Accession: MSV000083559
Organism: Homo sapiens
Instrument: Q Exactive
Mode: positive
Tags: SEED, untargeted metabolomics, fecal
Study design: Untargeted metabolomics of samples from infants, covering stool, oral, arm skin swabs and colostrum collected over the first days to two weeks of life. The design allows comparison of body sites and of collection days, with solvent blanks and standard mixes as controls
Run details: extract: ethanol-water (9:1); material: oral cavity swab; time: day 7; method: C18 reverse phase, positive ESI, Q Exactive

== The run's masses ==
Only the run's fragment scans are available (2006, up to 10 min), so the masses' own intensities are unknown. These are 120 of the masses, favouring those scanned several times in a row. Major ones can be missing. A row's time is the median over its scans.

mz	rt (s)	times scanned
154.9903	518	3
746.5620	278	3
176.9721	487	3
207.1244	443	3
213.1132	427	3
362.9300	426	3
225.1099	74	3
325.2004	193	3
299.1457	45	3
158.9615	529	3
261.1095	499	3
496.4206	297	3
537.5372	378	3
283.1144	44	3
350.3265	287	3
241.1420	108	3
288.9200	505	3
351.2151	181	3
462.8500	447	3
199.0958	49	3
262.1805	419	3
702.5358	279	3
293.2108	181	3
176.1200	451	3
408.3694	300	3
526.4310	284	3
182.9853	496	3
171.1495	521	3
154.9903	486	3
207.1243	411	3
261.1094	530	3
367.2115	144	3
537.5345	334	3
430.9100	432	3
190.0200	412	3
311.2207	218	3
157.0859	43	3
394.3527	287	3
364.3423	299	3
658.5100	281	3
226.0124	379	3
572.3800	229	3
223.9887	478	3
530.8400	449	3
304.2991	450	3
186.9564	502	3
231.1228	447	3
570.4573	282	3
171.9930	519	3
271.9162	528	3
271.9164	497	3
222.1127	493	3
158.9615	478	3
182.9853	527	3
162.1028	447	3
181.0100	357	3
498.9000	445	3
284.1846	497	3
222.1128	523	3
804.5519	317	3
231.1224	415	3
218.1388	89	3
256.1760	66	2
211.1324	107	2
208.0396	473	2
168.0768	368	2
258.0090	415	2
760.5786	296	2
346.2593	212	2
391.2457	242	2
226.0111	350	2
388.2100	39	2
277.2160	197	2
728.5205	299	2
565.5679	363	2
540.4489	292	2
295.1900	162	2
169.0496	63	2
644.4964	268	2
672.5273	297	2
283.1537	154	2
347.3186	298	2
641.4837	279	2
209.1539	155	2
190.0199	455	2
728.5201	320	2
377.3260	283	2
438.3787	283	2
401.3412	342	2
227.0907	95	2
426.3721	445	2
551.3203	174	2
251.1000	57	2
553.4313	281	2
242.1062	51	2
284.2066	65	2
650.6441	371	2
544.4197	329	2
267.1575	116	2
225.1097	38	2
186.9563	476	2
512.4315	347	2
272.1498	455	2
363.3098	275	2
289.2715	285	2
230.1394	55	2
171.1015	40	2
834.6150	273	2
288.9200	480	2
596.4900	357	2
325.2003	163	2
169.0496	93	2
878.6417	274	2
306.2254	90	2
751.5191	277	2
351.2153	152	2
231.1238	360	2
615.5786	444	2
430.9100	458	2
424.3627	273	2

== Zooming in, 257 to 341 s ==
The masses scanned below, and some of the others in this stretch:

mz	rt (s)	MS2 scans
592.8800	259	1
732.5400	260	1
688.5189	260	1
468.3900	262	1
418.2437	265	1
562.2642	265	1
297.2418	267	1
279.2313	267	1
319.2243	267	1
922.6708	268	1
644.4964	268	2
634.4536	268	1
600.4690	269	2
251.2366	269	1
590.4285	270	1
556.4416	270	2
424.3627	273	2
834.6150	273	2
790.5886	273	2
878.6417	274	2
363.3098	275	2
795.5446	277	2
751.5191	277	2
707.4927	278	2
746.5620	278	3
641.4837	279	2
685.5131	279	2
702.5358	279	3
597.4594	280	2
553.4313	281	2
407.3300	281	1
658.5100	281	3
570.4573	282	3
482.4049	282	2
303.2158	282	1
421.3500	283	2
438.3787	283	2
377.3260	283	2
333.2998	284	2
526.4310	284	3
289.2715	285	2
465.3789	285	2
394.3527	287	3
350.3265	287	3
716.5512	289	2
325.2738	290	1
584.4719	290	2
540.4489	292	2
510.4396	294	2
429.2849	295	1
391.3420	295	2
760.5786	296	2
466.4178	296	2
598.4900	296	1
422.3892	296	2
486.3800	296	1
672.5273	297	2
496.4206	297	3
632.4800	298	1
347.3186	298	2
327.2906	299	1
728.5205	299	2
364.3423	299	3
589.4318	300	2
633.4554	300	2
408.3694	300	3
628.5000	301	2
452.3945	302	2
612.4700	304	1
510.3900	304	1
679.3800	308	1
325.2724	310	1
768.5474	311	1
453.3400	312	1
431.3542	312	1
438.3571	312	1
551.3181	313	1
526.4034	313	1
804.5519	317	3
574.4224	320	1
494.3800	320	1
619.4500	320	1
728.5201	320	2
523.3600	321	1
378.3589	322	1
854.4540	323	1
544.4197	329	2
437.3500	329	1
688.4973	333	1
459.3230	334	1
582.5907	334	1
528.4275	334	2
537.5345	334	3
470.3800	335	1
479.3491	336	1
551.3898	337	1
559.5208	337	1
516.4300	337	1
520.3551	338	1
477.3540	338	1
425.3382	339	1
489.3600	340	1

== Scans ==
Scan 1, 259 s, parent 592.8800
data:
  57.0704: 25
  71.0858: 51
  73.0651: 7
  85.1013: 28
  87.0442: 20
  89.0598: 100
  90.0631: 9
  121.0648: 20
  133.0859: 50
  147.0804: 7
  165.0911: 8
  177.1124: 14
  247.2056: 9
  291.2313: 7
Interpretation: Low-mass fragments fit 89.0598 C4H9O2+, 87.0442 C4H7O2+, 85.1013 C6H13+, 71.0858 C5H11+, 57.0704 C4H9+.

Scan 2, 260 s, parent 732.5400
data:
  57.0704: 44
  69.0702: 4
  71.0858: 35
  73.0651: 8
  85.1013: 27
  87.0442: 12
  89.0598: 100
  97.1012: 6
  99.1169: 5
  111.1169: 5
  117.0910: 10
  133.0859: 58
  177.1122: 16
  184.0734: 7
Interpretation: Likely formula C36H74O13 ([M+NH4]+, ion C36H78NO13+). Confidence 0.92. Class: Organooxygen compounds.
Candidates for C36H74O13 [M+NH4]+, with the chance of each: CCCCCCCCCCCCOCCOCCOCCOCCOCCOCCOCCOCCOCCOCCOCCOCCO: 46%; something else: 54%
Peaks: 57.0704 C4H9+; 69.0702 C5H9+; 71.0858 C5H11+; 73.0651 C4H9O+; 85.1013 C6H13+; 87.0442 C4H7O2+; 89.0598 C4H9O2+; 97.1012 C7H13+; 99.1169 C7H15+; 111.1169 C8H15+; 117.0910 C6H13O2+; 133.0859 C6H13O3+; 177.1122 C8H17O4+

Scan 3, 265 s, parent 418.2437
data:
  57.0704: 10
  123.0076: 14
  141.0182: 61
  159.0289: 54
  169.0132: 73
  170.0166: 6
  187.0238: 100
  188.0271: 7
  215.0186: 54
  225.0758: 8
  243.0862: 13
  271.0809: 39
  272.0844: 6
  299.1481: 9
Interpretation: Likely formula C20H32O8 ([M+NH4]+, ion C20H36NO8+). Confidence 0.98. Class: Carboxylic acids and derivatives.
Peaks: 57.0704 C4H9+; 141.0182 C6H5O4+; 159.0289 C6H7O5+; 169.0132 C7H5O5+; 187.0238 C7H7O6+; 215.0186 C8H7O7+; 225.0758 C11H13O5+; 243.0862 C11H15O6+ (loss of C9H21NO2); 299.1481 C15H23O6+ (loss of C5H13NO2)

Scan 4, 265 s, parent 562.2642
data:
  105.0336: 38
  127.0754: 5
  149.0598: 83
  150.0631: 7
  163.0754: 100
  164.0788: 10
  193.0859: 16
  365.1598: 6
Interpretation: Likely formula C29H36O10 ([M+NH4]+, ion C29H40NO10+). Confidence 0.90. Class: Benzene and substituted derivatives.
Peaks: 105.0336 C7H5O+; 127.0754 C7H11O2+; 149.0598 C9H9O2+; 163.0754 C10H11O2+; 193.0859 C11H13O3+; 365.1598 C19H25O7+ (loss of C10H15NO3)

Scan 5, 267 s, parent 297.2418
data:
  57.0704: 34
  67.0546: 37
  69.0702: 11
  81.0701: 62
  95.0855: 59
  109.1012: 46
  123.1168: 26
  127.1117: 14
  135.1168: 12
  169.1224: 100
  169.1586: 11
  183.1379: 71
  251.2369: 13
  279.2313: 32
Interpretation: Composition C18H33O3+; not identified further. Confidence 1.00.
Peaks: 57.0704 C4H9+; 67.0546 C5H7+; 69.0702 C5H9+; 81.0701 C6H9+; 95.0855 C7H11+; 109.1012 C8H13+ (loss of C10H20O3); 123.1168 C9H15+ (loss of C9H18O3); 127.1117 C8H15O+ (loss of C10H18O2); 135.1168 C10H15+ (loss of C8H18O3); 169.1224 C10H17O2+ (loss of C8H16O); 169.1586 C11H21O+ (loss of C7H12O2); 183.1379 C11H19O2+ (loss of C7H14O); 251.2369 C17H31O+ (loss of CH2O2); 279.2313 C18H31O2+ (loss of H2O)

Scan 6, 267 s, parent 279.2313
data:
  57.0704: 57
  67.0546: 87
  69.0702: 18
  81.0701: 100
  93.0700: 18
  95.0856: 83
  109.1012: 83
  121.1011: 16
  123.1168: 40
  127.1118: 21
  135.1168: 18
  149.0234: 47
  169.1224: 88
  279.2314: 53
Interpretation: Composition C18H31O2+; not identified further. Confidence 1.00. Class: Fatty Acyls.
Peaks: 57.0704 C4H9+; 67.0546 C5H7+; 69.0702 C5H9+; 81.0701 C6H9+ (loss of C12H22O2); 93.0700 C7H9+ (loss of C11H22O2); 95.0856 C7H11+ (loss of C11H20O2); 109.1012 C8H13+ (loss of C10H18O2); 123.1168 C9H15+ (loss of C9H16O2); 127.1118 C8H15O+ (loss of C10H16O); 135.1168 C10H15+ (loss of C8H16O2); 169.1224 C10H17O2+ (loss of C8H14); 279.2314 precursor

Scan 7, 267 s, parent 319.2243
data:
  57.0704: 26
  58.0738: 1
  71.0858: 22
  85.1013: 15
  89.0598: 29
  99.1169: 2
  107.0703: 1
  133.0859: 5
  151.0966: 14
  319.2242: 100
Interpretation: Composition C18H32NaO3+; not identified further. Another ion of the same compound would help confirm this. Confidence 0.97.
Peaks: 57.0704 C4H9+; 71.0858 C5H11+; 85.1013 C6H13+; 99.1169 C7H15+; 107.0703 C4H11O3+; 319.2242 precursor

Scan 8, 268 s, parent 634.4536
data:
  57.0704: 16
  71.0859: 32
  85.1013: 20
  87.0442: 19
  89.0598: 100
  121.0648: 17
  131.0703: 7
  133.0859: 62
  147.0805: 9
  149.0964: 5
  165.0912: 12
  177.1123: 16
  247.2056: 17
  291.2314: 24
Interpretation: Putatively Nonoxynol-9 (C33H60O10, [M+NH4]+): CCCCCCCCCc1ccc(OCCOCCOCCOCCOCCOCCOCCOCCOCCO)cc1. Belongs to Benzenoids / Phenol ethers.
Peaks: 57.0704 C4H9+ (*CCCC); 71.0859 C5H11+ (*CCCCC); 85.1013 C6H13+ (*CCCCCC); 87.0442 C4H7O2+; 89.0598 C4H9O2+ (*CCOCCO); 121.0648 C8H9O+; 131.0703 C6H11O3+; 133.0859 C6H13O3+ (*CCOCCOCCO); 147.0805 C10H11O+; 149.0964 C10H13O+; 165.0912 C10H13O2+; 177.1123 C8H17O4+ (*CCOCCOCCOCCO); 247.2056 C17H27O+ (*CCOc1ccc(CCCCCCCCC)cc1); 291.2314 C19H31O2+ (*CCOCCOc1ccc(CCCCCCCCC)cc1)

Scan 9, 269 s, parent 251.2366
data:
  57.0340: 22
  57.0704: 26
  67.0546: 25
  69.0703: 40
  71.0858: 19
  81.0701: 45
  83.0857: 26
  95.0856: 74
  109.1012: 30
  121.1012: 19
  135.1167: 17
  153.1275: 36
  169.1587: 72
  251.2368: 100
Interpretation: Composition C17H31O+; not identified further. Confidence 1.00. Class: Organooxygen compounds.
Peaks: 57.0340 C3H5O+ (loss of C14H26); 57.0704 C4H9+ (loss of C13H22O); 67.0546 C5H7+ (loss of C12H24O); 69.0703 C5H9+ (loss of C12H22O); 71.0858 C5H11+ (loss of C12H20O); 81.0701 C6H9+ (loss of C11H22O); 83.0857 C6H11+ (loss of C11H20O); 95.0856 C7H11+ (loss of C10H20O); 109.1012 C8H13+ (loss of C9H18O); 135.1167 C10H15+ (loss of C7H16O); 153.1275 C10H17O+ (loss of C7H14); 169.1587 C11H21O+ (loss of C6H10); 251.2368 precursor

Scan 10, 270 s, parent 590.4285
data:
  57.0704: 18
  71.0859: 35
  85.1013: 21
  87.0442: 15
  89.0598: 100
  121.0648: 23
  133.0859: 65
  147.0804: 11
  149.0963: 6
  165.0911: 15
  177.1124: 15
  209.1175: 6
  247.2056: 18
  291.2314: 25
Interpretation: Level 3: related to the [M+NH4]+ ion of Nonoxynol-9, CCCCCCCCCc1ccc(OCCOCCOCCOCCOCCOCCOCCOCCOCCO)cc1, with -C2H4O (-44.0262 Da). (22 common, 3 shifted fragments) Formula C31H56O9, [M+NH4]+. The link is tentative.
Peaks: 57.0704 C4H9+; 71.0859 C5H11+; 85.1013 C6H13+; 87.0442 C4H7O2+; 121.0648 C8H9O+; 147.0804 C10H11O+; 149.0963 C10H13O+; 165.0911 C10H13O2+; 209.1175 C12H17O3+; 247.2056 C17H27O+; 291.2314 C19H31O2+

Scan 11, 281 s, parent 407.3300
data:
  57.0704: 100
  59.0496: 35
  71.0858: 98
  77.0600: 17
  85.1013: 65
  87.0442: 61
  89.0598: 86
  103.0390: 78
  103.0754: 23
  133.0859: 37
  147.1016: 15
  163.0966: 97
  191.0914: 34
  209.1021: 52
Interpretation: Low-mass fragments fit 103.0390 C4H7O3+, 89.0598 C4H9O2+, 87.0442 C4H7O2+, 85.1013 C6H13+, 77.0600 C3H9O2+, 71.0858 C5H11+, 59.0496 C3H7O+, 57.0704 C4H9+.

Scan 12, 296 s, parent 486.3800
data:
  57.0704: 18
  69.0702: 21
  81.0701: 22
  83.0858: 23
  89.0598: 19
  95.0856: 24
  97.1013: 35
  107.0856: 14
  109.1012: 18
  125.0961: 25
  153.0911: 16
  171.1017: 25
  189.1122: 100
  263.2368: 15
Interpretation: Likely formula C27H48O6 ([M+NH4]+, ion C27H52NO6+). Confidence 0.93.
Peaks: 57.0704 C4H9+; 69.0702 C5H9+; 81.0701 C6H9+; 83.0858 C6H11+; 95.0856 C7H11+; 97.1013 C7H13+; 107.0856 C8H11+; 109.1012 C8H13+; 125.0961 C8H13O+; 153.0911 C9H13O2+; 171.1017 C9H15O3+; 189.1122 C9H17O4+; 263.2368 C18H31O+

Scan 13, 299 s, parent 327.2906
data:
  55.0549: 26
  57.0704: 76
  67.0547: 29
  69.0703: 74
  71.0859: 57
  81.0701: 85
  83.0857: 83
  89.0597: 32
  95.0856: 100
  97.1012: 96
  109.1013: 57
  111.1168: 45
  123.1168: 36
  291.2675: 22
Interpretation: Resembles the [M+H-H2O]+ spectrum of 9,10-Dihydroxystearic acid (CCCCCCCCC(O)C(O)CCCCCCCC(=O)O, m/z 299.2581); the precursor differs by +C2H4. 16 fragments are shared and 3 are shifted. That gives C20H39O3+. Probably C2H4 more (chain two carbons longer, or two methyls); the site is not known. Treat the relationship as a lead only.
Peaks: 55.0549 C4H7+; 57.0704 C4H9+; 67.0547 C5H7+; 69.0703 C5H9+; 71.0859 C5H11+; 81.0701 C6H9+; 83.0857 C6H11+; 95.0856 C7H11+; 97.1012 C7H13+; 109.1013 C8H13+; 111.1168 C8H15+; 123.1168 C9H15+; 291.2675 C20H35O+ (loss of 2 H2O)

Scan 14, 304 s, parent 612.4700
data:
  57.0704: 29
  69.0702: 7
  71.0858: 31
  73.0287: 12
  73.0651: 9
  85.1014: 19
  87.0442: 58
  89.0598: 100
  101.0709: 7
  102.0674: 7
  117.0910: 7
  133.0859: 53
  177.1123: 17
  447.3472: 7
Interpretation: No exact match. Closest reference: Polidocanol, CCCCCCCCCCCCOCCOCCOCCOCCOCCOCCOCCOCCOCCO ([M+NH4]+ 600.4681), shifted by +12.0000 (+C). 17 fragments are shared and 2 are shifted. Ion C31H66NO10+, neutral C31H62O10. The formula is firmer than the structure.
Peaks: 57.0704 C4H9+; 69.0702 C5H9+; 71.0858 C5H11+; 73.0651 C4H9O+; 85.1014 C6H13+; 87.0442 C4H7O2+; 89.0598 C4H9O2+; 117.0910 C6H13O2+; 133.0859 C6H13O3+; 177.1123 C8H17O4+

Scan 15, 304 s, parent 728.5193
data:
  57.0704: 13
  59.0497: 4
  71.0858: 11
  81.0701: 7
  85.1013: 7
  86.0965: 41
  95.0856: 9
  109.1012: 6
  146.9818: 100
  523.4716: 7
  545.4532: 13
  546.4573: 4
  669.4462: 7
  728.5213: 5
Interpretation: Likely formula C38H76NO8P ([M+Na]+, ion C38H76NNaO8P+). Confidence 0.91. Class: Glycerophospholipids.
Peaks: 57.0704 C4H9+; 59.0497 C3H7O+; 71.0858 C5H11+; 81.0701 C6H9+; 85.1013 C6H13+; 86.0965 C5H12N+; 95.0856 C7H11+; 109.1012 C8H13+; 146.9818 C2H5NaO4P+; 669.4462 C35H67NaO8P+ (loss of C3H9N); 728.5213 precursor

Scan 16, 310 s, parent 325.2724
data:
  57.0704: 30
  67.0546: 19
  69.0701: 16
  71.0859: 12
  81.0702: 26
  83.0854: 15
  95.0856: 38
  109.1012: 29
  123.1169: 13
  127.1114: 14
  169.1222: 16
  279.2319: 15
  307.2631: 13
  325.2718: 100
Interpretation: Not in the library, but it fragments like FA 16:1 offset by +70.0419 = +C4H6O. (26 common, 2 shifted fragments) That gives C20H36O3 ([M+H]+). The formula is firmer than the structure.
Peaks: 57.0704 C4H9+; 67.0546 C5H7+; 69.0701 C5H9+; 71.0859 C5H11+; 81.0702 C6H9+; 83.0854 C6H11+; 95.0856 C7H11+; 109.1012 C8H13+; 123.1169 C9H15+; 127.1114 C8H15O+ (loss of C12H22O2); 169.1222 C10H17O2+ (loss of C10H20O); 307.2631 C20H35O2+ (loss of H2O); 325.2718 precursor

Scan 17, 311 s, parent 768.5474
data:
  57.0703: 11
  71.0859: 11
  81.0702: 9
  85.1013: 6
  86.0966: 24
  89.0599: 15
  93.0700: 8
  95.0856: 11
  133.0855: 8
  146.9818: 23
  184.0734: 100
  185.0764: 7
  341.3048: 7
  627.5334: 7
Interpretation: Low-mass fragments fit 95.0856 C7H11+, 93.0700 C7H9+, 89.0599 C4H9O2+, 86.0966 C5H12N+, 85.1013 C6H13+, 81.0702 C6H9+, 71.0859 C5H11+, 57.0703 C4H9+.

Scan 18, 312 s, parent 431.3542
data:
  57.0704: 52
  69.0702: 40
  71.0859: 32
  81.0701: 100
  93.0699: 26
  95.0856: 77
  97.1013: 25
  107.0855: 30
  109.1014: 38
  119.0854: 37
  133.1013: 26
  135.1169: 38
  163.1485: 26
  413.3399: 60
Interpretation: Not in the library, but it fragments like Cholestan-3-One (CC(C)CCCC(C)C1CCC2C3CCC4CC(=O)CCC4(C)C3CCC12C) offset by +43.9898 = +CO2. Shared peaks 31, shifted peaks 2. Ion C28H47O3+, neutral C28H46O3. Most simply a carboxyl group added, position undetermined. Treat the relationship as a lead only.
Peaks: 57.0704 C4H9+; 69.0702 C5H9+; 71.0859 C5H11+; 81.0701 C6H9+; 93.0699 C7H9+; 95.0856 C7H11+; 97.1013 C7H13+; 107.0855 C8H11+; 109.1014 C8H13+; 119.0854 C9H11+; 133.1013 C10H13+; 135.1169 C10H15+; 163.1485 C12H19+

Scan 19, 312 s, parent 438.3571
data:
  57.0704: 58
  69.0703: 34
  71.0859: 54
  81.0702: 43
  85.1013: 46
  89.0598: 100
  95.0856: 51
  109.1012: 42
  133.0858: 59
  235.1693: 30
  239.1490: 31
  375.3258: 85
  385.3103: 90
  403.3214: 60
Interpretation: Likely formula C26H44O4 ([M+NH4]+, ion C26H48NO4+). Confidence 0.97.
Peaks: 57.0704 C4H9+; 69.0703 C5H9+; 71.0859 C5H11+; 81.0702 C6H9+; 85.1013 C6H13+; 95.0856 C7H11+; 109.1012 C8H13+; 235.1693 C15H23O2+; 375.3258 C25H43O2+ (loss of CH5NO2); 385.3103 C26H41O2+ (loss of 2 H2O + NH3); 403.3214 C26H43O3+ (loss of H2O + NH3)

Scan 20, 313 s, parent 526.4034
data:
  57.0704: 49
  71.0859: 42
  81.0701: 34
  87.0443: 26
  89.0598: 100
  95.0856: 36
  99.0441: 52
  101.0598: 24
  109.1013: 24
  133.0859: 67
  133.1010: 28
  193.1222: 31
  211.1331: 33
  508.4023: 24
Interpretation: Low-mass fragments fit 133.1010 C10H13+, 109.1013 C8H13+, 95.0856 C7H11+, 89.0598 C4H9O2+, 87.0443 C4H7O2+, 81.0701 C6H9+, 71.0859 C5H11+, 57.0704 C4H9+.

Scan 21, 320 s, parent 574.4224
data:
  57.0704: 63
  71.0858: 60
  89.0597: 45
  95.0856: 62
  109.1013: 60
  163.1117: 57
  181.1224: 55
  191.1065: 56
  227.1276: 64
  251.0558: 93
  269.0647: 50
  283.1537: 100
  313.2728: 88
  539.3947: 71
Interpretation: Low-mass fragments fit 109.1013 C8H13+, 95.0856 C7H11+, 89.0597 C4H9O2+, 71.0858 C5H11+, 57.0704 C4H9+.

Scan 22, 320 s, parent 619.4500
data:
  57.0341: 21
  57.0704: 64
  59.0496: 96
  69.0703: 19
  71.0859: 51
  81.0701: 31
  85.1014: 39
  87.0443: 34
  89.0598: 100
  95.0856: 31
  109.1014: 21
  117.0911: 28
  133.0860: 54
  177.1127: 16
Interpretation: Low-mass fragments fit 109.1014 C8H13+, 95.0856 C7H11+, 89.0598 C4H9O2+, 87.0443 C4H7O2+, 85.1014 C6H13+, 81.0701 C6H9+, 71.0859 C5H11+, 69.0703 C5H9+, 59.0496 C3H7O+, 57.0704 C4H9+, 57.0341 C3H5O+.

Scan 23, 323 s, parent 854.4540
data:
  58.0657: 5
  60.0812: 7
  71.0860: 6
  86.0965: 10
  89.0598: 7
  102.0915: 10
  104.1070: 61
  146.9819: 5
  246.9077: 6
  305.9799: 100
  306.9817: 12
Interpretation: Low-mass fragments fit 104.1070 C5H14NO+, 89.0598 C4H9O2+, 86.0965 C5H12N+, 71.0860 C5H11+, 60.0812 C3H10N+.

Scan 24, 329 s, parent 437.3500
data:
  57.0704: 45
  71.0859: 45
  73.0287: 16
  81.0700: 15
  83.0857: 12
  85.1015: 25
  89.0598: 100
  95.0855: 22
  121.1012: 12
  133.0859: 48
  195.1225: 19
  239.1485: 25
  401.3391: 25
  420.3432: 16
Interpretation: Low-mass fragments fit 95.0855 C7H11+, 89.0598 C4H9O2+, 85.1015 C6H13+, 83.0857 C6H11+, 81.0700 C6H9+, 73.0287 C3H5O2+, 71.0859 C5H11+, 57.0704 C4H9+.

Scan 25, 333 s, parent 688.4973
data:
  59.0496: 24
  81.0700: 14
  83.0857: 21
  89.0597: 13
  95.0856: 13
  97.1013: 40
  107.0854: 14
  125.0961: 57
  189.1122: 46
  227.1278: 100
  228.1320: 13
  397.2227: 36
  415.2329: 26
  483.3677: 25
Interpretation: Tentative composition C37H70NO10+.
Peaks: 59.0496 C3H7O+; 81.0700 C6H9+; 83.0857 C6H11+; 95.0856 C7H11+; 97.1013 C7H13+; 107.0854 C8H11+; 125.0961 C8H13O+; 189.1122 C9H17O4+; 227.1278 C12H19O4+; 415.2329 C21H35O8+; 483.3677 C28H51O6+

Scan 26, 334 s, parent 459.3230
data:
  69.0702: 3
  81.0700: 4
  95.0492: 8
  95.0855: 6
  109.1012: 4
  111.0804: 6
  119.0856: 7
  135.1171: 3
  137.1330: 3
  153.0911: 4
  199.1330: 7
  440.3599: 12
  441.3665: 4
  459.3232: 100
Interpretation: Low-mass fragments fit 137.1330 C10H17+, 135.1171 C10H15+, 119.0856 C9H11+, 109.1012 C8H13+, 95.0855 C7H11+, 81.0700 C6H9+, 69.0702 C5H9+.

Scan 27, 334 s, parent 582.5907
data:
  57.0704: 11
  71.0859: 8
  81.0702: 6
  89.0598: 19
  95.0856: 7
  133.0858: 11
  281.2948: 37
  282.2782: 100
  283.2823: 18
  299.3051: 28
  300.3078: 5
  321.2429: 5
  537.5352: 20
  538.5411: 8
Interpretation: Tentative composition C36H76N3O2+. Confidence 0.58.
Candidates for C36H72N2O2 [M+NH4]+, with the chance of each: N-[2-(hexadecanoylamino)ethyl]octadecanamide, CCCCCCCCCCCCCCCCCC(=O)NCCNC(=O)CCCCCCCCCCCCCCC: 16%; something else: 84%
Peaks: 57.0704 C4H9+; 71.0859 C5H11+; 81.0702 C6H9+; 95.0856 C7H11+; 281.2948 C18H37N2+; 282.2782 C18H36NO+; 299.3051 C18H39N2O+; 537.5352 C34H69N2O2+ (loss of C2H7N)

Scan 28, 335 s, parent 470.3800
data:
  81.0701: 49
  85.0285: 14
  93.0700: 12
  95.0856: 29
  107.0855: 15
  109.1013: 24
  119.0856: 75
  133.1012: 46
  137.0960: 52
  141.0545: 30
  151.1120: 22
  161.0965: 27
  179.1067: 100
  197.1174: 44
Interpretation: Low-mass fragments fit 133.1012 C10H13+, 119.0856 C9H11+, 109.1013 C8H13+, 107.0855 C8H11+, 95.0856 C7H11+, 93.0700 C7H9+, 85.0285 C4H5O2+, 81.0701 C6H9+.

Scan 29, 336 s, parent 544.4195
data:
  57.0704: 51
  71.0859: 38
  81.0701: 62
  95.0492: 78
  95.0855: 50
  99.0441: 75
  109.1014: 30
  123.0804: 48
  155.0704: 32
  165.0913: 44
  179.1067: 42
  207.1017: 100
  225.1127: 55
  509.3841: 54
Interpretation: Likely formula C30H54O7 ([M+NH4]+, ion C30H58NO7+). Confidence 0.83.
Peaks: 57.0704 C4H9+; 71.0859 C5H11+; 81.0701 C6H9+; 95.0492 C6H7O+; 95.0855 C7H11+; 99.0441 C5H7O2+; 109.1014 C8H13+; 123.0804 C8H11O+; 155.0704 C8H11O3+; 165.0913 C10H13O2+; 179.1067 C11H15O2+; 207.1017 C12H15O3+; 225.1127 C12H17O4+; 509.3841 C30H53O6+ (loss of H2O + NH3)

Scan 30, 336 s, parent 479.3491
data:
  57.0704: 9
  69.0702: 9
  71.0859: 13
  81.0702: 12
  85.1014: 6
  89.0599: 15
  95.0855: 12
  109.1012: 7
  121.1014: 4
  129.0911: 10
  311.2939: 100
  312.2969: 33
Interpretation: Likely formula C30H48O3 ([M+Na]+, ion C30H48NaO3+). Confidence 0.93.
Candidates for C30H48O3 [M+Na]+, with the chance of each: Testosterone undecanoate, CCCCCCCCCCC(=O)OC1CCC2C3CCC4=CC(=O)CCC4(C)C3CCC12C: 41%; Nandrolone laurate, CCCCCCCCCCCC(=O)OC1CCC2C3CCC4=CC(=O)CCC4C3CCC12C: 22%; CC(=CCC(=O)C1=C(C)C(=O)C(C)=C(C)C1=O)CCCC(C)CCCC(C)CCCC(C)C: 7%; CC(C)CCCC(C)C1CCC2C3CCC4CC5(CCC4(C)C3CCC12C)CC(=O)OC5=O: 4%; something else: 26%
Peaks: 57.0704 C4H9+; 69.0702 C5H9+; 71.0859 C5H11+; 81.0702 C6H9+; 85.1014 C6H13+; 95.0855 C7H11+; 109.1012 C8H13+; 129.0911 C7H13O2+; 311.2939 C20H39O2+ (loss of C10H9NaO)

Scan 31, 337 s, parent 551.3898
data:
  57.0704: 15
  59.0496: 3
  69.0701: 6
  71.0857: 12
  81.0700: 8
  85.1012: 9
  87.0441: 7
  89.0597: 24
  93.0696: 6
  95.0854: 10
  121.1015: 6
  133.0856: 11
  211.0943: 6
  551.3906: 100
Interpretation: Tentative composition C30H56NaO7+. The call may need more than this one scan. Confidence 0.52.
Peaks: 57.0704 C4H9+; 59.0496 C3H7O+; 69.0701 C5H9+; 71.0857 C5H11+; 81.0700 C6H9+; 85.1012 C6H13+; 87.0441 C4H7O2+; 93.0696 C7H9+; 95.0854 C7H11+; 211.0943 C9H16NaO4+; 551.3906 precursor

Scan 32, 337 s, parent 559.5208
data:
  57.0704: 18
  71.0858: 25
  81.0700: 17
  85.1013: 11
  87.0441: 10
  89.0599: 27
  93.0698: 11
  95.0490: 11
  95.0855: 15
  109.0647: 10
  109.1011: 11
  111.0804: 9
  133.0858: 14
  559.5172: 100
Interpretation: Tentative composition C34H68N2NaO2+. Another ion of the same compound would help confirm this. Confidence 0.61.
Peaks: 57.0704 C4H9+; 71.0858 C5H11+; 81.0700 C6H9+; 85.1013 C6H13+; 87.0441 C4H7O2+; 93.0698 C7H9+; 95.0490 C6H7O+; 95.0855 C7H11+; 109.0647 C7H9O+; 109.1011 C8H13+; 111.0804 C7H11O+; 559.5172 precursor

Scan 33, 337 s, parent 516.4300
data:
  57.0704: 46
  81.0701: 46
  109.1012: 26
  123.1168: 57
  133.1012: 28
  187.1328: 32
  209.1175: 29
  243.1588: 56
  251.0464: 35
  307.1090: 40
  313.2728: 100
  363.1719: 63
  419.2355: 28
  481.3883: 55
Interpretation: Tentative composition C29H58NO6+.
Peaks: 57.0704 C4H9+; 81.0701 C6H9+; 109.1012 C8H13+; 123.1168 C9H15+; 133.1012 C10H13+; 187.1328 C10H19O3+; 209.1175 C12H17O3+; 243.1588 C13H23O4+; 313.2728 C19H37O3+; 481.3883 C29H53O5+ (loss of H2O + NH3)

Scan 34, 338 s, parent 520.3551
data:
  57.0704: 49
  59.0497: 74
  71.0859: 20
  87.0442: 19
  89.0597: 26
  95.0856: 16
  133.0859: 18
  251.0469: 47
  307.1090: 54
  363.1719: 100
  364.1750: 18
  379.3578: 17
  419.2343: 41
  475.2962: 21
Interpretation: Likely formula C30H47O4P ([M+NH4]+, ion C30H51NO4P+). Confidence 0.73.
Candidates for C30H47O4P [M+NH4]+, with the chance of each: bis(2,4-ditert-butylphenyl) ethyl phosphate, CCOP(=O)(Oc1ccc(C(C)(C)C)cc1C(C)(C)C)Oc1ccc(C(C)(C)C)cc1C(C)(C)C: 45%; something else: 55%
Peaks: 57.0704 C4H9+; 59.0497 C3H7O+; 71.0859 C5H11+; 95.0856 C7H11+; 251.0469 C12H12O4P+; 307.1090 C16H20O4P+; 363.1719 C20H28O4P+ (loss of C10H23N); 419.2343 C24H36O4P+ (loss of C6H15N); 475.2962 C28H44O4P+ (loss of C2H7N)

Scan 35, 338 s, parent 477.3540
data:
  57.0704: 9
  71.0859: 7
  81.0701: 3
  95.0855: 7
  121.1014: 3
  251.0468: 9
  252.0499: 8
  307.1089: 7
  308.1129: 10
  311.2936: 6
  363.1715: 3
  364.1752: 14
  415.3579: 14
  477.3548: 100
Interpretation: Composition C27H50NaO5+; not identified further. A better scan would help confirm this. Confidence 0.90.
Peaks: 57.0704 C4H9+; 71.0859 C5H11+; 81.0701 C6H9+; 95.0855 C7H11+; 311.2936 C20H39O2+ (loss of C7H11NaO3); 477.3548 precursor

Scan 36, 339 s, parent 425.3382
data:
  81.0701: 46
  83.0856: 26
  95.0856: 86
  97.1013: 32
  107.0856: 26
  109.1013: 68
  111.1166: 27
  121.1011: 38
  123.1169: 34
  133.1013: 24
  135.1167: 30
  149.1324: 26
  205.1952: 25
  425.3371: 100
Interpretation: Best formula C24H44N2O4 as [M+H]+; not identified further.
Peaks: 81.0701 C6H9+; 83.0856 C6H11+; 95.0856 C7H11+; 97.1013 C7H13+; 107.0856 C8H11+; 109.1013 C8H13+; 111.1166 C8H15+; 123.1169 C9H15+; 133.1013 C10H13+; 135.1167 C10H15+; 149.1324 C11H17+; 205.1952 C15H25+; 425.3371 precursor

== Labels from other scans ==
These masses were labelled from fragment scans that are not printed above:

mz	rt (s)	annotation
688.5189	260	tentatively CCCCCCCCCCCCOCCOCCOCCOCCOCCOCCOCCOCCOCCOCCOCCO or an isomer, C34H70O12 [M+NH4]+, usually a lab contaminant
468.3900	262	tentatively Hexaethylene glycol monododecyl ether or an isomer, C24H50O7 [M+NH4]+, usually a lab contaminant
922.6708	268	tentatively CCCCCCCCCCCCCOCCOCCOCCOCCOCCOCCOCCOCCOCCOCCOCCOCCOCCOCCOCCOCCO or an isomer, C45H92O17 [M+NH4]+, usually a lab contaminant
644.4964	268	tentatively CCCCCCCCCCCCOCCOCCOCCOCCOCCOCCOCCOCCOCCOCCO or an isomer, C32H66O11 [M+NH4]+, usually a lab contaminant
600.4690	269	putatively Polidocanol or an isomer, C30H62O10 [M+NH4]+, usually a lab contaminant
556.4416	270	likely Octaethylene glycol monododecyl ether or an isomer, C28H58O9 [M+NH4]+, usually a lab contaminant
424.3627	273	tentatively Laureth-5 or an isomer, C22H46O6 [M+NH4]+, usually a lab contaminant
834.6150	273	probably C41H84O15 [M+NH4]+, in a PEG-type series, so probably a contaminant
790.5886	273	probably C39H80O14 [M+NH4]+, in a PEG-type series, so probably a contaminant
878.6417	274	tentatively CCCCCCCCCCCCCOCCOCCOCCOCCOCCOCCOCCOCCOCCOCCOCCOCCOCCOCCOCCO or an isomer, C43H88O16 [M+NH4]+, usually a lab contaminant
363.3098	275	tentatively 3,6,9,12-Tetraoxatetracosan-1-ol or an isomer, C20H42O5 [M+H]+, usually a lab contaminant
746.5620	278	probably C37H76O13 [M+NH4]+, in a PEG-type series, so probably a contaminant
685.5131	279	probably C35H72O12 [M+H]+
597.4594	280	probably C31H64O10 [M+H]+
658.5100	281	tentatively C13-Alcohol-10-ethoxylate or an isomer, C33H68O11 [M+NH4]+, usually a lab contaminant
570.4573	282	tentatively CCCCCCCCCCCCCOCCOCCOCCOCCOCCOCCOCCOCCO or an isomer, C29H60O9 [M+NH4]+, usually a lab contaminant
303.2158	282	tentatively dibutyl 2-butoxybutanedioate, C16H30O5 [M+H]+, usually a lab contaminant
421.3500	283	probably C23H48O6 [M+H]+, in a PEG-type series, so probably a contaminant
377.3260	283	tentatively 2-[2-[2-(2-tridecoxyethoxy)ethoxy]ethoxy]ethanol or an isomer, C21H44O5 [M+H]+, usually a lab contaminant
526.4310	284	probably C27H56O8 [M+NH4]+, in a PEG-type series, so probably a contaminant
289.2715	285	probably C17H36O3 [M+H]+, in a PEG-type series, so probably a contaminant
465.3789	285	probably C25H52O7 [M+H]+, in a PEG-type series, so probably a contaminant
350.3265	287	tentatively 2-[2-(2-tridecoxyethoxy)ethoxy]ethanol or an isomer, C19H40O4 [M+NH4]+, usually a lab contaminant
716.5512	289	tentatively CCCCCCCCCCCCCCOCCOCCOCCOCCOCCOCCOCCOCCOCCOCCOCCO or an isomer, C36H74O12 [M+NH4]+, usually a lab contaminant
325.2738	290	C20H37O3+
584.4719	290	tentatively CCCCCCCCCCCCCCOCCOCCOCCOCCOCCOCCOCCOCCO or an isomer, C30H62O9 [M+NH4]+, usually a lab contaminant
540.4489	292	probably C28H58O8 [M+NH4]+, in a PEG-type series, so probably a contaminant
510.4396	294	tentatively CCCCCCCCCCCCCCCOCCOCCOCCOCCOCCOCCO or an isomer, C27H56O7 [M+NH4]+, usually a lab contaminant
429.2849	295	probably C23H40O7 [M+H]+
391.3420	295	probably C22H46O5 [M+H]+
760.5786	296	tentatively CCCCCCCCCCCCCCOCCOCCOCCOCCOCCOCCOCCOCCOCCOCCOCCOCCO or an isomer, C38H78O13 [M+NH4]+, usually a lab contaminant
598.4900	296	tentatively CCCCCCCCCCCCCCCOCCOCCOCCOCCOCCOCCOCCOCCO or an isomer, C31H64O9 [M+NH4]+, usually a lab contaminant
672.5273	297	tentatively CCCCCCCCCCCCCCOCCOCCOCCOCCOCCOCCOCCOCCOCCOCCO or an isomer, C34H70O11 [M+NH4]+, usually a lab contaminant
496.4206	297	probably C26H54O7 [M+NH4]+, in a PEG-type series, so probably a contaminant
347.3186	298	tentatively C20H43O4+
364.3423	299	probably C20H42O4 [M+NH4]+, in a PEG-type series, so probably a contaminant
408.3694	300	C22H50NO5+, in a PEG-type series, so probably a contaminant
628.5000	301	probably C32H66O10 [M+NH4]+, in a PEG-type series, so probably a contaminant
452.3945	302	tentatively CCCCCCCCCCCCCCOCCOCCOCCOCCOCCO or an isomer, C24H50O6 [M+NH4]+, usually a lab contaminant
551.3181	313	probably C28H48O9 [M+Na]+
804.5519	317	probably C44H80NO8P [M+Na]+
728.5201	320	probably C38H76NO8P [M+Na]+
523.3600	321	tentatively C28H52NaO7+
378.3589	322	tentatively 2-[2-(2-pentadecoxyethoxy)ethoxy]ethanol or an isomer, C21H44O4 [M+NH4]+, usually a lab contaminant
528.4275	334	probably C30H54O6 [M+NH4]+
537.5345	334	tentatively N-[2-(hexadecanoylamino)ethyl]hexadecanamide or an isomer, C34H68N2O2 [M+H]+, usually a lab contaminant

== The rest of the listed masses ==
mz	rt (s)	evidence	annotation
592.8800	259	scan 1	not assigned
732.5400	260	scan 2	probably C36H74O13 [M+NH4]+, in a PEG-type series, so probably a contaminant
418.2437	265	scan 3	probably C20H32O8 [M+NH4]+
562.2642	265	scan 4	probably C29H36O10 [M+NH4]+
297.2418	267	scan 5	C18H33O3+
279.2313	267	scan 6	C18H31O2+
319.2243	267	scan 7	probably C18H32NaO3+
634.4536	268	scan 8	putatively Nonoxynol-9, C33H60O10 [M+NH4]+, usually a lab contaminant
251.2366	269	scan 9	C17H31O+
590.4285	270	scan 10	probably C31H56O9 [M+NH4]+, in a PEG-type series, so probably a contaminant
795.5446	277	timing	probably [M+Na]+ of the molecule that gives 790.5886 (C39H80O14), in a PEG-type series, so probably a contaminant
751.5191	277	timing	probably [M+Na]+ of the molecule that gives 746.5620 (C37H76O13), in a PEG-type series, so probably a contaminant
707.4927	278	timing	probably [M+Na]+ of the molecule that gives 685.5131 (C35H72O12)
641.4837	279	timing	probably [M+H]+ of the molecule that gives 658.5100 (tentatively C13-Alcohol-10-ethoxylate or an isomer), usually a lab contaminant
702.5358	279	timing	probably [M+NH4]+ of the molecule that gives 685.5131 (C35H72O12)
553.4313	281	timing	probably [M+H]+ of the molecule that gives 570.4573 (tentatively CCCCCCCCCCCCCOCCOCCOCCOCCOCCOCCOCCOCCO or an isomer), usually a lab contaminant
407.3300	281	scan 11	not assigned
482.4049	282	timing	probably [M+NH4]+ of the molecule that gives 465.3789 (C25H52O7), in a PEG-type series, so probably a contaminant
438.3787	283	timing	probably [M+NH4]+ of the molecule that gives 421.3500 (C23H48O6), in a PEG-type series, so probably a contaminant
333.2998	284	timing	probably [M+H]+ of the molecule that gives 350.3265 (tentatively 2-[2-(2-tridecoxyethoxy)ethoxy]ethanol or an isomer), usually a lab contaminant
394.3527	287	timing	probably [M+NH4]+ of the molecule that gives 377.3260 (C21H44O5), usually a lab contaminant
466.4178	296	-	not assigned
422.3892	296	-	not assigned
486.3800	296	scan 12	probably C27H48O6 [M+NH4]+
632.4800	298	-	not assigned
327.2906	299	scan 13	C20H39O3+
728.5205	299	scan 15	probably C38H76NO8P [M+Na]+
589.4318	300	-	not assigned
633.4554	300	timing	probably [M+Na]+ of the molecule that gives 628.5000 (C32H66O10), in a PEG-type series, so probably a contaminant
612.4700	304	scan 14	probably C31H62O10 [M+NH4]+
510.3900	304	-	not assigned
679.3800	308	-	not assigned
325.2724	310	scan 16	probably C20H36O3 [M+H]+
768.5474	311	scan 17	not assigned
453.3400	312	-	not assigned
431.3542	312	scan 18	C28H47O3+
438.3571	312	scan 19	probably C26H44O4 [M+NH4]+
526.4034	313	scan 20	not assigned
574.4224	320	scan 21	not assigned
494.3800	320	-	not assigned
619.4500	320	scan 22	not assigned
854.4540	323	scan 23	not assigned
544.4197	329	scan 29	probably C30H54O7 [M+NH4]+
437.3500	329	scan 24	not assigned
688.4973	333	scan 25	tentatively C37H70NO10+
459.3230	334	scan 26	not assigned
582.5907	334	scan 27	tentatively C36H76N3O2+
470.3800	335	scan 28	not assigned
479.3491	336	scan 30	probably C30H48O3 [M+Na]+
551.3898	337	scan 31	tentatively C30H56NaO7+
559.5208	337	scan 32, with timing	probably [M+Na]+ of the molecule that gives 537.5345 (tentatively N-[2-(hexadecanoylamino)ethyl]hexadecanamide or an isomer), usually a lab contaminant
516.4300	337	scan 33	tentatively C29H58NO6+
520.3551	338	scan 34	probably C30H47O4P [M+NH4]+
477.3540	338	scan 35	probably C27H50NaO5+
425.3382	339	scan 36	probably C24H44N2O4 [M+H]+
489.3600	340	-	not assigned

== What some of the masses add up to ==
- At 273 s, 2 masses probably come from one molecule, C39H80O14, in a PEG-type series, so probably a contaminant: 790.5886 [M+NH4]+ and 795.5446 [M+Na]+.
- At 278 s, 2 masses probably come from one molecule, C37H76O13, in a PEG-type series, so probably a contaminant: 746.5620 [M+NH4]+ and 751.5191 [M+Na]+.
- At 279 s, 3 masses probably come from one molecule, C35H72O12: 685.5131 [M+H]+, 707.4927 [M+Na]+ and 702.5358 [M+NH4]+.
- At 281 s, 2 masses probably come from one molecule, tentatively C13-Alcohol-10-ethoxylate or an isomer (C33H68O11), usually a lab contaminant: 658.5100 [M+NH4]+ and 641.4837 [M+H]+.
- At 282 s, 2 masses probably come from one molecule, tentatively CCCCCCCCCCCCCOCCOCCOCCOCCOCCOCCOCCOCCO or an isomer (C29H60O9), usually a lab contaminant: 570.4573 [M+NH4]+ and 553.4313 [M+H]+.
- At 283 s, 2 masses probably come from one molecule, C23H48O6, in a PEG-type series, so probably a contaminant: 421.3500 [M+H]+ and 438.3787 [M+NH4]+.
- At 283 s, 2 masses probably come from one molecule, tentatively 2-[2-[2-(2-tridecoxyethoxy)ethoxy]ethoxy]ethanol or an isomer (C21H44O5), usually a lab contaminant: 377.3260 [M+H]+ and 394.3527 [M+NH4]+.
- At 285 s, 2 masses probably come from one molecule, C25H52O7, in a PEG-type series, so probably a contaminant: 465.3789 [M+H]+ and 482.4049 [M+NH4]+.
- At 287 s, 2 masses probably come from one molecule, tentatively 2-[2-(2-tridecoxyethoxy)ethoxy]ethanol or an isomer (C19H40O4), usually a lab contaminant: 350.3265 [M+NH4]+ and 333.2998 [M+H]+.
- At 301 s, 2 masses probably come from one molecule, C32H66O10, in a PEG-type series, so probably a contaminant: 628.5000 [M+NH4]+ and 633.4554 [M+Na]+.
- At 334 s, 2 masses probably come from one molecule, tentatively N-[2-(hexadecanoylamino)ethyl]hexadecanamide or an isomer (C34H68N2O2), usually a lab contaminant: 537.5345 [M+H]+ and 559.5208 [M+Na]+.